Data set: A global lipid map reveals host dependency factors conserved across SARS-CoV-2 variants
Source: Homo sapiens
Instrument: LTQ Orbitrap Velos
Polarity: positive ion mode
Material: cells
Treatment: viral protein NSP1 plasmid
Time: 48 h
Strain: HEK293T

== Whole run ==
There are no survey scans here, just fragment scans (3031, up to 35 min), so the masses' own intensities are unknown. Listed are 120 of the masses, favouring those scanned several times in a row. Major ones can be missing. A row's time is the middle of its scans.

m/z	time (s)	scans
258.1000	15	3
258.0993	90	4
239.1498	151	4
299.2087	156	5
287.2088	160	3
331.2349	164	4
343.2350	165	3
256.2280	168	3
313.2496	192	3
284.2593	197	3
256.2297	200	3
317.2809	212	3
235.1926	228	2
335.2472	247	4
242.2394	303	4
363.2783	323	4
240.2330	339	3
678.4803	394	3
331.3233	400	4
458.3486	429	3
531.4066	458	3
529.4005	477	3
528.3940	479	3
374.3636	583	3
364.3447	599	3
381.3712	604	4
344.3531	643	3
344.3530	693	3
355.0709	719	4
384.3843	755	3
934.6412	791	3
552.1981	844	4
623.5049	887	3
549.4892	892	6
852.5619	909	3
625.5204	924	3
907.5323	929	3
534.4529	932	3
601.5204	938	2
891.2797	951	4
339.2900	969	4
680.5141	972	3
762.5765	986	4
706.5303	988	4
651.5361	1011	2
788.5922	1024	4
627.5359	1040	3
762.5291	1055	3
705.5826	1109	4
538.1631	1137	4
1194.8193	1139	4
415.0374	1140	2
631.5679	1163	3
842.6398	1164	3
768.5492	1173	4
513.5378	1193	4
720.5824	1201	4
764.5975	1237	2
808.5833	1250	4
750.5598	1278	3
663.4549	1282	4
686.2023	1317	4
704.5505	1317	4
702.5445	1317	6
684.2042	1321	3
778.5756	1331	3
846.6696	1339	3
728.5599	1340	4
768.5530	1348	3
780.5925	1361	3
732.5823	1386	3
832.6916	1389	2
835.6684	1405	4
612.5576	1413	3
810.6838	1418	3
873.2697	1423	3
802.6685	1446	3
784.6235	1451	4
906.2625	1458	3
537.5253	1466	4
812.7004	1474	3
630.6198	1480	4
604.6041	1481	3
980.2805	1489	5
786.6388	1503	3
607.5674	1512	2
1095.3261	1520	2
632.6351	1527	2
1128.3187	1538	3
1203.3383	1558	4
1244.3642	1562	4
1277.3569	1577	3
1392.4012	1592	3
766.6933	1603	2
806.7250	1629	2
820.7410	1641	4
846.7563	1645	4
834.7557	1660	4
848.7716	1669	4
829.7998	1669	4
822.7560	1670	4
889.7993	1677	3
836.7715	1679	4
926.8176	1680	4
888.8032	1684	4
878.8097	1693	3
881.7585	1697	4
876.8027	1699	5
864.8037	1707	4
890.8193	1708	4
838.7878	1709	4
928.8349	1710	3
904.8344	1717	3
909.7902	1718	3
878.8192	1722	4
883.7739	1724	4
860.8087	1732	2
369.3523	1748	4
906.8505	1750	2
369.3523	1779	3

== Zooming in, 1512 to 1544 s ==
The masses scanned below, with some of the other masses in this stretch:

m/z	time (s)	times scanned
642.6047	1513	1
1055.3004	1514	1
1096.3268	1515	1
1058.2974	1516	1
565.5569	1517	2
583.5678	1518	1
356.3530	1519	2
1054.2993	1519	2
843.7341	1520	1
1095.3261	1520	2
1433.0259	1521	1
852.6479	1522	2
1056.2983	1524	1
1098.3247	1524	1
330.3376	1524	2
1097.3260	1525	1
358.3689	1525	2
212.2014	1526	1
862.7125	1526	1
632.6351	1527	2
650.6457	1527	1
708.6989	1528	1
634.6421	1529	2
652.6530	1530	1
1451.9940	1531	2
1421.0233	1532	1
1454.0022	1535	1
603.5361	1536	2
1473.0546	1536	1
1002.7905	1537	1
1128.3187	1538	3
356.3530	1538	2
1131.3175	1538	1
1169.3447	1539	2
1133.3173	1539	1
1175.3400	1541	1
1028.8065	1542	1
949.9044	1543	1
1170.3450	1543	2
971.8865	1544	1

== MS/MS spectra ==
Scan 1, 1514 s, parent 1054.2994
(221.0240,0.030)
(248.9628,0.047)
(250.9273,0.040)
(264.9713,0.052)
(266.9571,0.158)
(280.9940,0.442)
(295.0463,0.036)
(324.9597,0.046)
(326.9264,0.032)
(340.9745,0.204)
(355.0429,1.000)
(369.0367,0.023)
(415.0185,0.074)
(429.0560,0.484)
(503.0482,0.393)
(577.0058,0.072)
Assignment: Reads as siloxane background ion. A better scan would help confirm this. Confidence 0.93.

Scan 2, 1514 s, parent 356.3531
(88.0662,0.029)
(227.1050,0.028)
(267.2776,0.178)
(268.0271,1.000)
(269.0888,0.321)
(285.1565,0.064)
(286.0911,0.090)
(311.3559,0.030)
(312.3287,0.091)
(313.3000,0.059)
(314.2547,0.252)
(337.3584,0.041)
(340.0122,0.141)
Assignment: Ion formula probably C22H46NO2+. Some main peaks are unassigned, so the spectrum may be mixed.

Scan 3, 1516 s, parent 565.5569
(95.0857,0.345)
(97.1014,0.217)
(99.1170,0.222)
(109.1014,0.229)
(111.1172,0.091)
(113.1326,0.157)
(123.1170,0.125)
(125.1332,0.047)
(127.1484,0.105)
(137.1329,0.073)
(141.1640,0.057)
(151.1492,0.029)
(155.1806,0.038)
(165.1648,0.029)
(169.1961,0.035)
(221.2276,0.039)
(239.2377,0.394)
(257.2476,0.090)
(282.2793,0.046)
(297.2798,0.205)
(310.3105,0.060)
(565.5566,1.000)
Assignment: Ion formula probably C37H73O3+. Another ion of the same compound would help confirm this. Confidence 0.60.
Peaks: 95.0857 C7H11+; 97.1014 C7H13+; 99.1170 C7H15+; 109.1014 C8H13+; 111.1172 C8H15+; 113.1326 C8H17+; 123.1170 C9H15+; 125.1332 C9H17+; 127.1484 C9H19+; 137.1329 C10H17+; 141.1640 C10H21+; 151.1492 C11H19+; 155.1806 C11H23+; 165.1648 C12H21+; 169.1961 C12H25+; 221.2276 C16H29+; 239.2377 C16H31O+; 257.2476 C16H33O2+; 297.2798 C19H37O2+; 565.5566 C37H73O3+ (precursor)

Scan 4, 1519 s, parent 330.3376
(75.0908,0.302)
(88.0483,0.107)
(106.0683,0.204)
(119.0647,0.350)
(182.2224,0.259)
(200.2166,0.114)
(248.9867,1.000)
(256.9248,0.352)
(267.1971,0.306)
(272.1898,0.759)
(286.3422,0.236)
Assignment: Ion formula probably C20H44NO2+. Some main peaks are unassigned, so the spectrum may be mixed.

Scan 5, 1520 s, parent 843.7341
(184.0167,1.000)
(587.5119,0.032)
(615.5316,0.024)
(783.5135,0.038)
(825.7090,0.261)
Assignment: Probably SM 44:1;O2, C49H99N2O6P, as [M+H]+. A better scan would help confirm this. Confidence 0.75.
Peaks: 184.0167 C7H7NO3P+

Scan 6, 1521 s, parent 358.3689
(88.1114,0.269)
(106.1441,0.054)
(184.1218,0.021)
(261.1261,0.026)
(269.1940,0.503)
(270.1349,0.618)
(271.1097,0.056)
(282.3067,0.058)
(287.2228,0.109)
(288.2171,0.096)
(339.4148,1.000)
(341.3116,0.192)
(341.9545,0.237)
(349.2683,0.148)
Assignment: Ion formula probably C22H48NO2+.

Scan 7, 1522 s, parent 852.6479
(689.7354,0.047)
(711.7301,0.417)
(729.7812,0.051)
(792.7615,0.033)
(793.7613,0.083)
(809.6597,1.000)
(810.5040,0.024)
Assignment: The ion is C47H92NNaO8P+. A better scan would help confirm this. Some main peaks are unassigned, so the spectrum may be mixed.

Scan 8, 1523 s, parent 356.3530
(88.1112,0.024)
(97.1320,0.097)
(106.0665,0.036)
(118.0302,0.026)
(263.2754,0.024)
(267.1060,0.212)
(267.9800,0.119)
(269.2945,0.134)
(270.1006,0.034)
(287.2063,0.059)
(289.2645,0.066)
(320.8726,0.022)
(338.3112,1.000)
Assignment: The ion is C22H46NO2+. Some main peaks are unassigned, so the spectrum may be mixed.

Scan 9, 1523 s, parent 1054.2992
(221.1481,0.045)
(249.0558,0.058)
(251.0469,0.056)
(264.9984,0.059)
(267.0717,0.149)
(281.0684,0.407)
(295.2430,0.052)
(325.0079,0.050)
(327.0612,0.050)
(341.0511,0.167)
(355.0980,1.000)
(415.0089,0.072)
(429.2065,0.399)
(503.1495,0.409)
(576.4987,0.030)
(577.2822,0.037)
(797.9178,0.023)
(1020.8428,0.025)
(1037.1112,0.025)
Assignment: Reads as siloxane background ion. A better scan would help confirm this. Confidence 0.93.

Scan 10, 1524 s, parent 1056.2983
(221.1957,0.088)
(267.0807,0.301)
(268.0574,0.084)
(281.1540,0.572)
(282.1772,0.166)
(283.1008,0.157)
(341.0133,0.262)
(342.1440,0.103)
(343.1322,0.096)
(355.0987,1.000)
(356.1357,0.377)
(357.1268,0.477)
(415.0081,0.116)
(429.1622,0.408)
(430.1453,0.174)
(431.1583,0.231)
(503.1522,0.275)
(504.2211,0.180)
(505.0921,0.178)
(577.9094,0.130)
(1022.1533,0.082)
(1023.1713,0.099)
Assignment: Reads as siloxane background ion. A better scan would help confirm this. Confidence 0.93.

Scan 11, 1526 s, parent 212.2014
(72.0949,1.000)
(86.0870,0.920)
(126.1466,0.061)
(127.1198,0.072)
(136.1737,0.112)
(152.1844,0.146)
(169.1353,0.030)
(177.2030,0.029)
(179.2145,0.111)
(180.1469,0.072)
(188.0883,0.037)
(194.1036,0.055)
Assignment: The ion is C13H26NO+. A better scan would help confirm this. Some main peaks are unassigned, so the spectrum may be mixed.

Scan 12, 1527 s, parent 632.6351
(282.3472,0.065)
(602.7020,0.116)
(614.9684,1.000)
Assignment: The ion is C42H82NO2+. A better scan would help confirm this. Some main peaks are unassigned, so the spectrum may be mixed.

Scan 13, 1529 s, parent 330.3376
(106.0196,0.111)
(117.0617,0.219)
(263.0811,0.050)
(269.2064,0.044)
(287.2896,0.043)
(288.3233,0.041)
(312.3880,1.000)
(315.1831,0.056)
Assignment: Ion formula probably C20H44NO2+. Some main peaks are unassigned, so the spectrum may be mixed.

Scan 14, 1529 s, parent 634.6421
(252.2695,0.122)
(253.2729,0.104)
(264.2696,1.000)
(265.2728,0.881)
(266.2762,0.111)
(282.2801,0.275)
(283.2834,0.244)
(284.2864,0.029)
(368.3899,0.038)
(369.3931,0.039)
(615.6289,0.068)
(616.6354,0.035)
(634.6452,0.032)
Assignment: Reads as inorganic or metal-containing ion. A better scan would help confirm this. Confidence 0.78.

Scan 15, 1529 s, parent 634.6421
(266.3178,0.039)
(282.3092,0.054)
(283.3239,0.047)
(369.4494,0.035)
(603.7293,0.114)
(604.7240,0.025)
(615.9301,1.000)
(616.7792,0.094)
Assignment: Ion formula probably C42H82NO2+. The selected precursor is its M+2 isotope peak.

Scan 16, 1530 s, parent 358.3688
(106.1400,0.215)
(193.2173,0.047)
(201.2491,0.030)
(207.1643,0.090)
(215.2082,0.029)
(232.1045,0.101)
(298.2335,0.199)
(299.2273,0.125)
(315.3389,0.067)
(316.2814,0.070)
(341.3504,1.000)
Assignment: Ion formula probably C22H48NO2+.

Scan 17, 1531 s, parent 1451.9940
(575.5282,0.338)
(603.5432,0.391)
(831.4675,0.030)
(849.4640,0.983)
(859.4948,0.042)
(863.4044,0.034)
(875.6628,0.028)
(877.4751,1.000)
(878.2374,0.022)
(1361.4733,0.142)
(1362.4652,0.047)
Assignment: Ion formula probably C79H146NaO17P2+. A better scan would help confirm this. Some main peaks are unassigned, so the spectrum may be mixed.

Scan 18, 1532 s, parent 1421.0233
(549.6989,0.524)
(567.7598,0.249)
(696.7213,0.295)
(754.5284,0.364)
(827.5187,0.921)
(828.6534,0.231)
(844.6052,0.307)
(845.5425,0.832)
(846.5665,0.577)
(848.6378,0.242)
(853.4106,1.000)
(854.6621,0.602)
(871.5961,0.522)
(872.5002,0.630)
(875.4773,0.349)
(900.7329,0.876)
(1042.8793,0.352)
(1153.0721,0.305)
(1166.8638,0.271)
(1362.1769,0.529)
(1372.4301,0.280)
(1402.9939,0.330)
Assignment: Ion formula probably C77H148NO17P2+. Some main peaks are unassigned, so the spectrum may be mixed.

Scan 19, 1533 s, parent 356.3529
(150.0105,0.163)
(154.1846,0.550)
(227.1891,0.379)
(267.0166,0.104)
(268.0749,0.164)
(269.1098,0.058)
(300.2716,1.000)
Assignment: Ion formula probably C22H46NO2+.

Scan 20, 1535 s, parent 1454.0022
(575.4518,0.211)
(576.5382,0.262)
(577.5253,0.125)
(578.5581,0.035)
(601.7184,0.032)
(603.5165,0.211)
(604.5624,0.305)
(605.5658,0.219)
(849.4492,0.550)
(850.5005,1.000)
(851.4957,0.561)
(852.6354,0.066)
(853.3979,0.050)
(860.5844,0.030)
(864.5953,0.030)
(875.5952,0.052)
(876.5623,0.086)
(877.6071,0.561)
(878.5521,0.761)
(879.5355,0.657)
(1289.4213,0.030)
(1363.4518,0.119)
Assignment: Ion formula probably C79H146NaO17P2+. The selected precursor is its M+2 isotope peak.

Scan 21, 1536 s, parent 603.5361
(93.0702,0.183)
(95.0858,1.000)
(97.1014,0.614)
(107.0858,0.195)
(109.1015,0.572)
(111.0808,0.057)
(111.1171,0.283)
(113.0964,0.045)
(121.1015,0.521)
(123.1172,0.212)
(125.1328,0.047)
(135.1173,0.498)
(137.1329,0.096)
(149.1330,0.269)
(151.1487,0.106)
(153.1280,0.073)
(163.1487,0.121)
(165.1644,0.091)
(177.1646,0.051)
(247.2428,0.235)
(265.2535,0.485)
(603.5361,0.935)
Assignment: Likely formula C39H72O5 ([M+H-H2O]+, ion C39H71O4+). Confidence 0.88.
Peaks: 93.0702 C7H9+; 95.0858 C7H11+; 97.1014 C7H13+; 107.0858 C8H11+; 109.1015 C8H13+; 111.0808 C7H11O+; 111.1171 C8H15+; 113.0964 C7H13O+; 121.1015 C9H13+; 123.1172 C9H15+; 125.1328 C9H17+; 135.1173 C10H15+; 137.1329 C10H17+; 149.1330 C11H17+; 151.1487 C11H19+; 153.1280 C10H17O+; 163.1487 C12H19+; 165.1644 C12H21+; 177.1646 C13H21+; 247.2428 C18H31+; 265.2535 C18H33O+; 603.5361 C39H71O4+ (precursor)

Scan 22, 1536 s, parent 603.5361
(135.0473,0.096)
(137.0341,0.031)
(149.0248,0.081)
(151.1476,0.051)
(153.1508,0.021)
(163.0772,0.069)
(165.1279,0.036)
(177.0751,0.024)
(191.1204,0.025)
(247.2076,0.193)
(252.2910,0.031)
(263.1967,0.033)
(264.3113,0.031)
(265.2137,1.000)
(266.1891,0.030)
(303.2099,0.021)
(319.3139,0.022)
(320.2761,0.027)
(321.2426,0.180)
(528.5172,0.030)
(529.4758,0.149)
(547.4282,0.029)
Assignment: The ion is C39H71O4+. A better scan would help confirm this.

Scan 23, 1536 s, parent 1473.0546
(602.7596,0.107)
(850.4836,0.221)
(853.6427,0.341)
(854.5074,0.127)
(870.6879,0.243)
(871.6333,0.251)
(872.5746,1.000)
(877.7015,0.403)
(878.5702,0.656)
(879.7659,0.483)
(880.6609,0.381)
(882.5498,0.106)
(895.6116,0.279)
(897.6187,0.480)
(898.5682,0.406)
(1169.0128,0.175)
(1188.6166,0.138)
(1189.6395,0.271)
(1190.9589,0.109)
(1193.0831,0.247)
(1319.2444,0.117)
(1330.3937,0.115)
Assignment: Ion formula probably C81H152NO17P2+. Some main peaks are unassigned, so the spectrum may be mixed.

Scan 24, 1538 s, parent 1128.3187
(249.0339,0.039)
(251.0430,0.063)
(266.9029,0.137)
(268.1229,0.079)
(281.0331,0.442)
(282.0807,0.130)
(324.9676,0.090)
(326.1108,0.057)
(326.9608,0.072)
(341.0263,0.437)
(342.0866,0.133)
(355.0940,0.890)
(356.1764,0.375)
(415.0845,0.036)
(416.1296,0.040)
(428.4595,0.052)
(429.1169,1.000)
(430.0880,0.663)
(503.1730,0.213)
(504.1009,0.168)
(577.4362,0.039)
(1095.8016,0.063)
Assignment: Reads as siloxane background ion. A better scan would help confirm this. Confidence 0.93.

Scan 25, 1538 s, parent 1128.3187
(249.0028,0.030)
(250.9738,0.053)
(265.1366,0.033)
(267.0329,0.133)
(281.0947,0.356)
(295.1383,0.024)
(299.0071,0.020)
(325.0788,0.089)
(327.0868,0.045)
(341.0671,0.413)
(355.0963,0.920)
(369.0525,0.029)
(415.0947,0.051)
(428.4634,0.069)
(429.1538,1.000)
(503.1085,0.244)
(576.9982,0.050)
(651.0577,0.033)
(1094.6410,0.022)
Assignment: Reads as siloxane background ion. A better scan would help confirm this. Confidence 0.93.

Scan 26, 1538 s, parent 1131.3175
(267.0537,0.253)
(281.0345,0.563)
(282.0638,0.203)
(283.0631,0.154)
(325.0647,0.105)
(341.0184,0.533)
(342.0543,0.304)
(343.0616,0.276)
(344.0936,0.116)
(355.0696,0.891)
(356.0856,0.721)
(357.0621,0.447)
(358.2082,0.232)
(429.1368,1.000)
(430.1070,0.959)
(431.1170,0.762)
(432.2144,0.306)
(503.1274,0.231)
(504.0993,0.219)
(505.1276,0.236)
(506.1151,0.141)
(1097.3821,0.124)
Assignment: Reads as siloxane background ion. A better scan would help confirm this. Confidence 0.93.

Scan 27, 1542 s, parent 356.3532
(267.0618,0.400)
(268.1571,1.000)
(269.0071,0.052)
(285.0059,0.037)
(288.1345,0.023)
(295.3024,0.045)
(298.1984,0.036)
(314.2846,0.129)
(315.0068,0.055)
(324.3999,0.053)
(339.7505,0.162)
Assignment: The ion is C22H46NO2+. Some main peaks are unassigned, so the spectrum may be mixed.

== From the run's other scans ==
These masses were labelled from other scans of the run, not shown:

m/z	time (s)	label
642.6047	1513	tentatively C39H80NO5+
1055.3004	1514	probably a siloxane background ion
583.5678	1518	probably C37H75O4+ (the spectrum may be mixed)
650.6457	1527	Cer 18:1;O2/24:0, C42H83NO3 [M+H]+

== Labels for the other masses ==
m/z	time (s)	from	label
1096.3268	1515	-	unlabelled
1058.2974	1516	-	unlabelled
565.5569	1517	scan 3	tentatively C37H73O3+
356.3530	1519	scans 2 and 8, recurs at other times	tentatively C22H46NO2+ (the spectrum may be mixed) (perhaps background, or a peak's tail)
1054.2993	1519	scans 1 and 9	probably a siloxane background ion
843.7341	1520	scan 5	likely SM 44:1;O2, C49H99N2O6P [M+H]+
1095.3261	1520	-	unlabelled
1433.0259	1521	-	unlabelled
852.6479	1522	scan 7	probably C47H92NNaO8P+ (the spectrum may be mixed)
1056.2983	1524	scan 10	probably a siloxane background ion
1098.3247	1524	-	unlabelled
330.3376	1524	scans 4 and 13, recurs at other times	tentatively C20H44NO2+ (the spectrum may be mixed) (perhaps background, or a peak's tail)
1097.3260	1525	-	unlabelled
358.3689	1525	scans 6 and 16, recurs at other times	tentatively C22H48NO2+ (perhaps background, or a peak's tail)
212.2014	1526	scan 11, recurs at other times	probably C13H26NO+ (the spectrum may be mixed) (perhaps background, or a peak's tail)
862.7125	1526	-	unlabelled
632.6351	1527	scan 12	probably C42H82NO2+ (the spectrum may be mixed)
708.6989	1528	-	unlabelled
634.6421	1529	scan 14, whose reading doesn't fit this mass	unlabelled
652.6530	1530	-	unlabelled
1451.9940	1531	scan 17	tentatively C79H146NaO17P2+ (the spectrum may be mixed)
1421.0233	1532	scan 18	tentatively C77H148NO17P2+ (the spectrum may be mixed)
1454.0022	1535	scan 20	perhaps an isotope peak of C79H146NaO17P2+
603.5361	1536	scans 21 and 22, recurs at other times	probably C39H72O5 [M+H-H2O]+ (perhaps background, or a peak's tail)
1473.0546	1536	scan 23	tentatively C81H152NO17P2+ (the spectrum may be mixed)
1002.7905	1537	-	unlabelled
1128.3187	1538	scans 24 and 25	probably a siloxane background ion
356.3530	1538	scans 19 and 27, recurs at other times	tentatively C22H46NO2+ (perhaps background, or a peak's tail)
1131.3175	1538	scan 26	probably a siloxane background ion
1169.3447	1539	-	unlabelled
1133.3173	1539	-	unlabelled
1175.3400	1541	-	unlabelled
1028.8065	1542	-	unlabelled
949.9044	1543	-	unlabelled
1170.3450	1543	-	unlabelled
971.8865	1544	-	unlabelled